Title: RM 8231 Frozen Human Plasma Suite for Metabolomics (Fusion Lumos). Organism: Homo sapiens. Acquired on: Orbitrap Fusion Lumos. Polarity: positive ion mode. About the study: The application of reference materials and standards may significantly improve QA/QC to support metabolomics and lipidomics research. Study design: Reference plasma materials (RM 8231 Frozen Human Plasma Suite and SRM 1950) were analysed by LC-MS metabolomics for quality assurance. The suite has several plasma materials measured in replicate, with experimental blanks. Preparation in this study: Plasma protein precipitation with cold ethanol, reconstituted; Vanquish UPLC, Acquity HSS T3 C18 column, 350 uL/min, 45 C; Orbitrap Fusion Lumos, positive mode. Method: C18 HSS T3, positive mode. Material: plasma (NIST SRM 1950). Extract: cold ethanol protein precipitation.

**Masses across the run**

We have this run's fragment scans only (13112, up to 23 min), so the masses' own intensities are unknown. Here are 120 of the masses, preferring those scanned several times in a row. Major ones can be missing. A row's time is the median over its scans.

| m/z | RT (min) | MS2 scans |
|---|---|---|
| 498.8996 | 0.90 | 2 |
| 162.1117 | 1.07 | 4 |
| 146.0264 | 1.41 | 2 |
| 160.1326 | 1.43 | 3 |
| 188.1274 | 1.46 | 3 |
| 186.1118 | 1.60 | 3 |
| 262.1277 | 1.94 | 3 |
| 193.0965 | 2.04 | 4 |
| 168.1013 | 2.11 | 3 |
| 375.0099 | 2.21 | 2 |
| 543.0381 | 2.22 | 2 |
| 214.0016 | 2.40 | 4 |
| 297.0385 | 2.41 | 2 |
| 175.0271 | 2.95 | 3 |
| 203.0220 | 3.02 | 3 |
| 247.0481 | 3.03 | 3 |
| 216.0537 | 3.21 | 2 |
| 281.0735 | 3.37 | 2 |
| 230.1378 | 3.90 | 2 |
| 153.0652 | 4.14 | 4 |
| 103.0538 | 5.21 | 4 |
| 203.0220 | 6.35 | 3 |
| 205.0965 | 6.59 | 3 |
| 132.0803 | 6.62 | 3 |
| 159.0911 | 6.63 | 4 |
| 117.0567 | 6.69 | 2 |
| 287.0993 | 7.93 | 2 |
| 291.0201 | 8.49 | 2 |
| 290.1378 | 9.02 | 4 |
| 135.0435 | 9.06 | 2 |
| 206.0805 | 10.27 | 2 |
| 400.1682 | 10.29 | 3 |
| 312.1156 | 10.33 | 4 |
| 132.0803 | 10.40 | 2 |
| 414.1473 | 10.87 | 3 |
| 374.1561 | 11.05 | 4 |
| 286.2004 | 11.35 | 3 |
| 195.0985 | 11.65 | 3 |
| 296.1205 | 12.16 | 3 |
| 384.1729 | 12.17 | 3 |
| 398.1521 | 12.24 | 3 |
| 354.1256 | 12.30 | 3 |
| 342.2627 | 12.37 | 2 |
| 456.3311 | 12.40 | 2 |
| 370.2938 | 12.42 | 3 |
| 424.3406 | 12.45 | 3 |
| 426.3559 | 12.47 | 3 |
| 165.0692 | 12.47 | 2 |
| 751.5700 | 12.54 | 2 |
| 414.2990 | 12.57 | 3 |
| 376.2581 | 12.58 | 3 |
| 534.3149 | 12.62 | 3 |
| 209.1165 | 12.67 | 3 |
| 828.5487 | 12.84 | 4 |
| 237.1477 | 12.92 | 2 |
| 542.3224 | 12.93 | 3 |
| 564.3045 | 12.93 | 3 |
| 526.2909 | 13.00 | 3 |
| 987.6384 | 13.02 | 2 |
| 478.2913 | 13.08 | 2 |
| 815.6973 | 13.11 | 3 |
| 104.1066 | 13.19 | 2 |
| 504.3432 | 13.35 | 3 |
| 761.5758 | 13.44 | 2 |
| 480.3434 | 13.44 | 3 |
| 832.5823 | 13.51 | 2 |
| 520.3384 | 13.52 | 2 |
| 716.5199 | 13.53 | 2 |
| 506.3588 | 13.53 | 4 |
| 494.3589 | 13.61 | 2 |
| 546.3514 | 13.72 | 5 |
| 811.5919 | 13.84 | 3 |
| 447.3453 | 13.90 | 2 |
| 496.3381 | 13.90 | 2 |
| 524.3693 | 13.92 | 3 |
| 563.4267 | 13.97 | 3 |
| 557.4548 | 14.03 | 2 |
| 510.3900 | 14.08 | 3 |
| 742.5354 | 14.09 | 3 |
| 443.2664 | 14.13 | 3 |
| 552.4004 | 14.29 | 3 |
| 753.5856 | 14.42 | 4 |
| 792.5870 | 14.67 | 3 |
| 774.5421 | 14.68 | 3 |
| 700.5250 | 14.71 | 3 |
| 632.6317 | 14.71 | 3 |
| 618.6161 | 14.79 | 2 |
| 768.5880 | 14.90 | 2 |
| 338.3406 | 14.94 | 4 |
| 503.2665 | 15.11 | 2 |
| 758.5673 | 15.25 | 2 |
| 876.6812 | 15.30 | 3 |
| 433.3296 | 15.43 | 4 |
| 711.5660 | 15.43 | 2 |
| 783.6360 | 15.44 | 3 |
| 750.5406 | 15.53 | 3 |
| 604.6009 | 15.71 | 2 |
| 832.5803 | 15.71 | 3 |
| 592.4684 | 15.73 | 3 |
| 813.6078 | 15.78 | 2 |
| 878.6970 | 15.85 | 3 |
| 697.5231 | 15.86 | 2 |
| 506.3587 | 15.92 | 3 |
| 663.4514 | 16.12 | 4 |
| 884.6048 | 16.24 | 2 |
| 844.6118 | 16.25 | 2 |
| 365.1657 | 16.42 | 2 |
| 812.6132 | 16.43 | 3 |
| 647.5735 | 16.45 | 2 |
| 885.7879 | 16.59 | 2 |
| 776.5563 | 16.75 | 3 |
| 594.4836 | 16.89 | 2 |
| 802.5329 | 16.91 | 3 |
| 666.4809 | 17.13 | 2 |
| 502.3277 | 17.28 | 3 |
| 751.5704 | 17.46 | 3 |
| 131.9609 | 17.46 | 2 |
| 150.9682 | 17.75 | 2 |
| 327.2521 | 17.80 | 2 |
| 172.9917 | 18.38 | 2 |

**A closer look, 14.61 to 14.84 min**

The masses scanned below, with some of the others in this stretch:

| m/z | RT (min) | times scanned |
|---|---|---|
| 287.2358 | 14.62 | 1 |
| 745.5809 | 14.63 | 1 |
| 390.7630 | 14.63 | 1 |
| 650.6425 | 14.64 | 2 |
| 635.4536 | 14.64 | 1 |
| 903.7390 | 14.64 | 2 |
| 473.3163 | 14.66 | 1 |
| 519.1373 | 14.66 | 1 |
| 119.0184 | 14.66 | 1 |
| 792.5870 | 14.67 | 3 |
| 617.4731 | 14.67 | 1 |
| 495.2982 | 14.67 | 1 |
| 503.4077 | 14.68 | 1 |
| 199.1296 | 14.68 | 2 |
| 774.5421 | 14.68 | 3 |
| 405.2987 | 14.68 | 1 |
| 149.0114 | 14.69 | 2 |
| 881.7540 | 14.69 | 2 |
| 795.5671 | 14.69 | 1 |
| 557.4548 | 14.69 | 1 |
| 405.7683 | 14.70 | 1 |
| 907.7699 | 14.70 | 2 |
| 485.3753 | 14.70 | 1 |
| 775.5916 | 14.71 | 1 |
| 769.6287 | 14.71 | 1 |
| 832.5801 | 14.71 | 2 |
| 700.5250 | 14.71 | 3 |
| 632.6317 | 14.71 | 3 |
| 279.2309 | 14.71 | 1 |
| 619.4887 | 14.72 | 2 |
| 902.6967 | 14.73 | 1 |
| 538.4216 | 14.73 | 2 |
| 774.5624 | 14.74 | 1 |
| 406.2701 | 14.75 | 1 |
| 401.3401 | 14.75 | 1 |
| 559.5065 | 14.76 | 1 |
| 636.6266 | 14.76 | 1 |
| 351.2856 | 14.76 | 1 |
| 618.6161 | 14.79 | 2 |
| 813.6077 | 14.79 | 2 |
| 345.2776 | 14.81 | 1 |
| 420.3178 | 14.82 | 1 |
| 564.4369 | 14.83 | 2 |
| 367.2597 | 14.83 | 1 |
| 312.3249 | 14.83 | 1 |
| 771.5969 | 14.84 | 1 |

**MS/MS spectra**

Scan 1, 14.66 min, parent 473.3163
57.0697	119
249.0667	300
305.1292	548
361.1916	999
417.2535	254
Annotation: Ion C29H46O3P+, likely [M+H]+ of C29H45O3P; structure open.

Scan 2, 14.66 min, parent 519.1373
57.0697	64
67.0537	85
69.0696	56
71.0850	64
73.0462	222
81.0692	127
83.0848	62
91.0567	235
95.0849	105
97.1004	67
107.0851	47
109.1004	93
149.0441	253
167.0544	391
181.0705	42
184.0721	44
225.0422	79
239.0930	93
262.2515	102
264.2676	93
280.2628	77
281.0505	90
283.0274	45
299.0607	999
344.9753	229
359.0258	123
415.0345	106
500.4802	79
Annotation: Reads as siloxane background ion.

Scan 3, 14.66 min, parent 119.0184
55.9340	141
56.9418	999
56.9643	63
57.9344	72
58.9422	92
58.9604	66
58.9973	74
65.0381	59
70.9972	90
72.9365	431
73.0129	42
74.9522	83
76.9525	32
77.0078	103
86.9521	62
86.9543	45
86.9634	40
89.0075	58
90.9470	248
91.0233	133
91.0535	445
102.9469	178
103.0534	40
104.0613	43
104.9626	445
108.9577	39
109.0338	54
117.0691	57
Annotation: Reads as inorganic or metal-containing ion. This scan alone may not settle the call.

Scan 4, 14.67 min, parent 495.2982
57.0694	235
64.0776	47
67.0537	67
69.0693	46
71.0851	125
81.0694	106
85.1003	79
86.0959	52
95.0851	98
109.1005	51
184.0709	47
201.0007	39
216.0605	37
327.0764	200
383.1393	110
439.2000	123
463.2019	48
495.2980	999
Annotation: Elutes with scan 1, and together they fit one molecule, C29H45O3P, as [M+H]+ there and [M+Na]+ here. From this scan alone: Small ions: 109.1005 C8H13+, 95.0851 C7H11+, 86.0959 C5H12N+, 85.1003 C6H13+, 81.0694 C6H9+, 71.0851 C5H11+, 69.0693 C5H9+, 67.0537 C5H7+, 57.0694 C4H9+.

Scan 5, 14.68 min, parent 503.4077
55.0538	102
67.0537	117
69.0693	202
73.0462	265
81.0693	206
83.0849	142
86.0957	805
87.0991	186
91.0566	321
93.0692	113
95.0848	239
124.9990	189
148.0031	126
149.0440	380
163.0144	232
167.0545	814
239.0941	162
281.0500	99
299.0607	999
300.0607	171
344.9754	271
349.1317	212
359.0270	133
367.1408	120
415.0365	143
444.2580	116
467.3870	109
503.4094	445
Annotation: Reads as siloxane background ion.

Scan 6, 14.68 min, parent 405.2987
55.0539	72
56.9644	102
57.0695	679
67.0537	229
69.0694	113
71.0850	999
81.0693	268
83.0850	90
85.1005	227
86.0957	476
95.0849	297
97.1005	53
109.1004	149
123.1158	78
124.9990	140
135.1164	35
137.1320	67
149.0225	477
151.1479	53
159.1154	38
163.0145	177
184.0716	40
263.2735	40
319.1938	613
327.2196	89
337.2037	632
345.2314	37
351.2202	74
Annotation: Small ions: 137.1320 C10H17+, 123.1158 C9H15+, 109.1004 C8H13+, 97.1005 C7H13+, 95.0849 C7H11+, 86.0957 C5H12N+, 85.1005 C6H13+, 83.0850 C6H11+, 81.0693 C6H9+, 71.0850 C5H11+, 69.0694 C5H9+, 67.0537 C5H7+, 57.0695 C4H9+, 55.0539 C4H7+.

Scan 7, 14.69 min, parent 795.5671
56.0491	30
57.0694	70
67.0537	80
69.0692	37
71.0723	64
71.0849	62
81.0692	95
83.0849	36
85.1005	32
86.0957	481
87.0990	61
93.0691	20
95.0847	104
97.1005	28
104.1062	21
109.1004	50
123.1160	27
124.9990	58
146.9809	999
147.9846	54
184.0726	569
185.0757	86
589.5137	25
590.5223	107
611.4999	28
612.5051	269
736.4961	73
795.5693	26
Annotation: Best ion formula, uncertain: C45H81NO8P+. The selected precursor is its M+1 isotope peak.

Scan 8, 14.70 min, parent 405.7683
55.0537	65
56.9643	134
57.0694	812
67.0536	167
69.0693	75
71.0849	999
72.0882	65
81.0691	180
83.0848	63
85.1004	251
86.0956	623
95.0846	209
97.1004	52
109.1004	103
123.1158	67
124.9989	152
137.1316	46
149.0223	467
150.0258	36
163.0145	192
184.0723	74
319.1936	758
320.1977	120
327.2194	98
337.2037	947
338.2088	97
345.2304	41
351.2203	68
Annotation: Small ions: 123.1158 C9H15+, 109.1004 C8H13+, 97.1004 C7H13+, 95.0846 C7H11+, 86.0956 C5H12N+, 85.1004 C6H13+, 83.0848 C6H11+, 81.0691 C6H9+, 71.0849 C5H11+, 69.0693 C5H9+, 67.0536 C5H7+, 57.0694 C4H9+, 55.0537 C4H7+.

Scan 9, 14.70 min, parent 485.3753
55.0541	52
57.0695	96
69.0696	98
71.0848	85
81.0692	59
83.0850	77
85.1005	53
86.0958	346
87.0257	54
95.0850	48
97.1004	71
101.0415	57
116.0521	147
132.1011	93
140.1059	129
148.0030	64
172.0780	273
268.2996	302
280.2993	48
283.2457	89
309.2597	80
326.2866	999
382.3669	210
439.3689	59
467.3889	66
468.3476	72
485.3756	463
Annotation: Ion C27H53N2O3S+, likely [M+H]+ of C27H52N2O3S; structure open.

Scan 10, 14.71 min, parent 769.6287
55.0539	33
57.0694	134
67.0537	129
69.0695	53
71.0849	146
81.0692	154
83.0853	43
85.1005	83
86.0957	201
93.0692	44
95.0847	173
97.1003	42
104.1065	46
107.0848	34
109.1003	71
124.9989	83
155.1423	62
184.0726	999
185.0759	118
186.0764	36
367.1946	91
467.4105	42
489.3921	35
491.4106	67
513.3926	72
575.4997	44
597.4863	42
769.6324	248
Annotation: Small ions: 155.1423 C10H19O+, 109.1003 C8H13+, 95.0847 C7H11+, 86.0957 C5H12N+, 85.1005 C6H13+, 81.0692 C6H9+, 71.0849 C5H11+, 69.0695 C5H9+, 67.0537 C5H7+, 57.0694 C4H9+.

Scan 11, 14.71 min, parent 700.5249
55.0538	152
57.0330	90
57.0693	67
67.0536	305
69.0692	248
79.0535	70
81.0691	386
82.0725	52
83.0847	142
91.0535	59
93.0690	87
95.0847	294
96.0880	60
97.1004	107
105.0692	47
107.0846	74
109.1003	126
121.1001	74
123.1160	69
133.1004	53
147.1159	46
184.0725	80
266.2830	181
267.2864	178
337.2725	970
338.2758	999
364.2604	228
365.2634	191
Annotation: The ion is C39H75NO7P+. Class: Glycerophospholipids.
Annotated peaks: 364.2604 C25H34NO+; 337.2725 C21H37O3+; 266.2830 C18H36N+; 184.0725 C5H15NO4P+; 147.1159 C11H15+; 133.1004 C10H13+; 123.1160 C9H15+; 121.1001 C9H13+; 109.1003 C8H13+; 107.0846 C8H11+; 105.0692 C8H9+; 97.1004 C7H13+; 95.0847 C7H11+; 93.0690 C7H9+; 91.0535 C7H7+; 83.0847 C6H11+; 81.0691 C6H9+; 79.0535 C6H7+; 69.0692 C5H9+; 67.0536 C5H7+; 57.0693 C4H9+; 57.0330 C3H5O+; 55.0538 C4H7+

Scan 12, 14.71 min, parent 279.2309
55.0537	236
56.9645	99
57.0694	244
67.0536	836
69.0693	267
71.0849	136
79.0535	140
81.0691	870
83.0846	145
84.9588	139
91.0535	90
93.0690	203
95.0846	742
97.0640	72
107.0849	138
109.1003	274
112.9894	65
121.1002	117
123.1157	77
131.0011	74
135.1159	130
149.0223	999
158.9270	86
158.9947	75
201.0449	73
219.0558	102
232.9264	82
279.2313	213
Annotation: The ion is C18H31O2+.
Annotated peaks: 279.2313 precursor; 135.1159 C10H15+; 123.1157 C9H15+; 121.1002 C9H13+; 109.1003 C8H13+; 107.0849 C8H11+; 97.0640 C6H9O+; 95.0846 C7H11+; 93.0690 C7H9+; 91.0535 C7H7+; 83.0846 C6H11+; 81.0691 C6H9+; 79.0535 C6H7+; 71.0849 C5H11+; 69.0693 C5H9+; 67.0536 C5H7+; 57.0694 C4H9+; 55.0537 C4H7+

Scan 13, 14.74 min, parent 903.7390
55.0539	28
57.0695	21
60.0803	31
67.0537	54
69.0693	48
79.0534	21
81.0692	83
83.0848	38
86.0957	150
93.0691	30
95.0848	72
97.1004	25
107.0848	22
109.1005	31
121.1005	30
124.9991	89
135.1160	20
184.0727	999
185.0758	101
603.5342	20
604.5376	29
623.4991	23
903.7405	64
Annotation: Small ions: 95.0848 C7H11+, 86.0957 C5H12N+, 81.0692 C6H9+, 67.0537 C5H7+.

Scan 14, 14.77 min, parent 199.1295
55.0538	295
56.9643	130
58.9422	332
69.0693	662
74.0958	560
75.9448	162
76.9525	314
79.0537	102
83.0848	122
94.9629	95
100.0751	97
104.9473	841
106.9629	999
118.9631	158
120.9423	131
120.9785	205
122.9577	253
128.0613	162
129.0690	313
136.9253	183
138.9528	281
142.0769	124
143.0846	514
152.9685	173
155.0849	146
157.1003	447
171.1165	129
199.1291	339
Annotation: Small ions: 74.0958 C4H12N+.

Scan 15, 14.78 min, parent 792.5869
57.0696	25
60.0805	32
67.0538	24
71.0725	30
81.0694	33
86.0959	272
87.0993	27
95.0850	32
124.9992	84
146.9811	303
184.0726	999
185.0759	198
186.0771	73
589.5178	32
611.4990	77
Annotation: Likely the lipid PC O-38:6 (C46H82NO7P, [M+H]+).
Annotated peaks: 611.4990 C40H67O4+; 184.0726 C5H15NO4P+; 124.9992 C2H6O4P+; 86.0959 C5H12N+

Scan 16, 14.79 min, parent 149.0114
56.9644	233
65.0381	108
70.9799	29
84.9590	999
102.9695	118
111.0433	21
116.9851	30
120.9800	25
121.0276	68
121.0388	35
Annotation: Reads as calcium adduct ion (CaC3H9O4+). This scan alone may not settle the call.

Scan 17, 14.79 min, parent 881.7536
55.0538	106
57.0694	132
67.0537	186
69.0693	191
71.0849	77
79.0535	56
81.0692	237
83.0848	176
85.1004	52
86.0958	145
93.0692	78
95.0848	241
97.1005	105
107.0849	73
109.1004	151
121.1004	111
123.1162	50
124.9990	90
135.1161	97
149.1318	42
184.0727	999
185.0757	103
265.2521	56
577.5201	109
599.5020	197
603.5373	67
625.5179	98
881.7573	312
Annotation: Small ions: 135.1161 C10H15+, 123.1162 C9H15+, 121.1004 C9H13+, 109.1004 C8H13+, 107.0849 C8H11+, 97.1005 C7H13+, 95.0848 C7H11+, 93.0692 C7H9+, 86.0958 C5H12N+, 85.1004 C6H13+, 83.0848 C6H11+, 81.0692 C6H9+, 79.0535 C6H7+, 71.0849 C5H11+, 69.0693 C5H9+, 67.0537 C5H7+, 57.0694 C4H9+, 55.0538 C4H7+.

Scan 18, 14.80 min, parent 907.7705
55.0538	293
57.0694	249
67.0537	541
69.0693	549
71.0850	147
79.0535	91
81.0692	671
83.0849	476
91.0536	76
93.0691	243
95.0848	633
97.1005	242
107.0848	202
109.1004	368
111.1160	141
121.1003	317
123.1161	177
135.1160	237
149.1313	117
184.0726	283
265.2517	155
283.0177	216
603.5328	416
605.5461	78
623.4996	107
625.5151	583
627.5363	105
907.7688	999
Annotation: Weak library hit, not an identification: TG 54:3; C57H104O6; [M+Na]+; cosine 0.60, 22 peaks. Small ions: 149.1313 C11H17+, 135.1160 C10H15+, 123.1161 C9H15+, 121.1003 C9H13+, 111.1160 C8H15+, 109.1004 C8H13+, 107.0848 C8H11+, 97.1005 C7H13+, 95.0848 C7H11+, 93.0691 C7H9+, 91.0536 C7H7+, 83.0849 C6H11+, 81.0692 C6H9+, 79.0535 C6H7+, 71.0850 C5H11+, 69.0693 C5H9+, 67.0537 C5H7+, 57.0694 C4H9+, 55.0538 C4H7+.

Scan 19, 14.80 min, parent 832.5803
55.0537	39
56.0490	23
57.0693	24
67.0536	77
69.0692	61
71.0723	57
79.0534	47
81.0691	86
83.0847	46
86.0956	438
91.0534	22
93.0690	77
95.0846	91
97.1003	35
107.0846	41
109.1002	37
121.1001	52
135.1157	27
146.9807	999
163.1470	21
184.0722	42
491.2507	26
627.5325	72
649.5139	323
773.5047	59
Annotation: Ion C46H84NNaO8P+, likely [M+Na]+ of C46H84NO8P; structure open.
Annotated peaks: 773.5047 C43H75NaO8P+ loss of C3H9N; 146.9807 C2H5NaO4P+; 121.1001 C9H13+; 107.0846 C8H11+; 95.0846 C7H11+; 93.0690 C7H9+; 86.0956 C5H12N+; 83.0847 C6H11+; 81.0691 C6H9+; 79.0534 C6H7+; 69.0692 C5H9+; 67.0536 C5H7+

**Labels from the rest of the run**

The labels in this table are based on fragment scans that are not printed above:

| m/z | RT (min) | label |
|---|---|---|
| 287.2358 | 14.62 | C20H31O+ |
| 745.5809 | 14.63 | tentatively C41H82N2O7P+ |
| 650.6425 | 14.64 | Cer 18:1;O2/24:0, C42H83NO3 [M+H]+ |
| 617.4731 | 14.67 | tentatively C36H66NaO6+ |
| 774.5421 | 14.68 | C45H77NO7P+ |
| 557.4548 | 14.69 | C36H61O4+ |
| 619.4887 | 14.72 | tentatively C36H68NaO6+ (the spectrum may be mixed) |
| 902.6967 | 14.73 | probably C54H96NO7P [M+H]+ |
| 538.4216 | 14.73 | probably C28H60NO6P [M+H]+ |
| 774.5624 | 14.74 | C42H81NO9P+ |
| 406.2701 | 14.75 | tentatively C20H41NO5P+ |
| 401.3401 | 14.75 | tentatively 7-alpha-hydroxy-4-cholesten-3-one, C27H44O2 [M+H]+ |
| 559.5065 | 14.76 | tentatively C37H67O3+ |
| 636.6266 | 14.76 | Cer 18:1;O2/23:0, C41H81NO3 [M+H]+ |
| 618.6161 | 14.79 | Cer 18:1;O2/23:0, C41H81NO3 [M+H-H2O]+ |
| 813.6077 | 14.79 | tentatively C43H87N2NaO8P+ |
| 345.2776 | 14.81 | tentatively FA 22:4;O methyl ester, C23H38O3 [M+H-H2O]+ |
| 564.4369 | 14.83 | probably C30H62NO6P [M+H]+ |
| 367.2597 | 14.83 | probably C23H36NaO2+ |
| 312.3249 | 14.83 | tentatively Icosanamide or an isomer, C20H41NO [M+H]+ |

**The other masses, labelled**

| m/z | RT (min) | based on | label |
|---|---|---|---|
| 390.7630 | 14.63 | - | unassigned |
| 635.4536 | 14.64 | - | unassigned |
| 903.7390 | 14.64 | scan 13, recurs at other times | unassigned (perhaps background, or a peak's tail) |
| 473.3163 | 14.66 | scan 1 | probably C29H45O3P [M+H]+ |
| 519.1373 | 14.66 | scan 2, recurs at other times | probably a siloxane background ion (perhaps background, or a peak's tail) |
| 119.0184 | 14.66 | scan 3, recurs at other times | probably an inorganic or metal-containing ion (perhaps background, or a peak's tail) |
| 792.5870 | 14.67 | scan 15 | likely PC O-38:6, C46H82NO7P [M+H]+ |
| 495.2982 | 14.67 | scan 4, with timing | probably [M+Na]+ of the molecule that gives 473.3163 (C29H45O3P) |
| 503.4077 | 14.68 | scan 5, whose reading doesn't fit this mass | unassigned |
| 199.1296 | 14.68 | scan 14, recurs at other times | unassigned (perhaps background, or a peak's tail) |
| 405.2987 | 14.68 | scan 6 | unassigned |
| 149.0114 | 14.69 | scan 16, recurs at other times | probably a calcium adduct ion (perhaps background, or a peak's tail) |
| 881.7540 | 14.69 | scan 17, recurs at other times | unassigned (perhaps background, or a peak's tail) |
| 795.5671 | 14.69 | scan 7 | perhaps an isotope peak of C45H81NO8P+ |
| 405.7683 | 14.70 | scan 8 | unassigned |
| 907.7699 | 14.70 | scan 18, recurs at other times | unassigned (perhaps background, or a peak's tail) |
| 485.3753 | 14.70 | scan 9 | probably C27H52N2O3S [M+H]+ |
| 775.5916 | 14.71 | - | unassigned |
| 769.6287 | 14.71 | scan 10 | unassigned |
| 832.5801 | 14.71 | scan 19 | probably C46H84NO8P [M+Na]+ |
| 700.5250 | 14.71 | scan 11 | C39H75NO7P+ |
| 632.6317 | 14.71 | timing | probably [M+H-H2O]+ of the molecule that gives 650.6425 (Cer 18:1;O2/24:0) |
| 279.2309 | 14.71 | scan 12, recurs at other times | C18H31O2+ (perhaps background, or a peak's tail) |
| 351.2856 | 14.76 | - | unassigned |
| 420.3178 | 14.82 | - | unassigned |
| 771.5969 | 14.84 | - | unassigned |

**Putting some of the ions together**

- At 14.64 min, 2 masses probably come from one molecule, Cer 18:1;O2/24:0 (C42H83NO3): 650.6425 [M+H]+ and 632.6317 [M+H-H2O]+.
- At 14.66 min, 2 masses probably come from one molecule, C29H45O3P: 473.3163 [M+H]+ and 495.2982 [M+Na]+.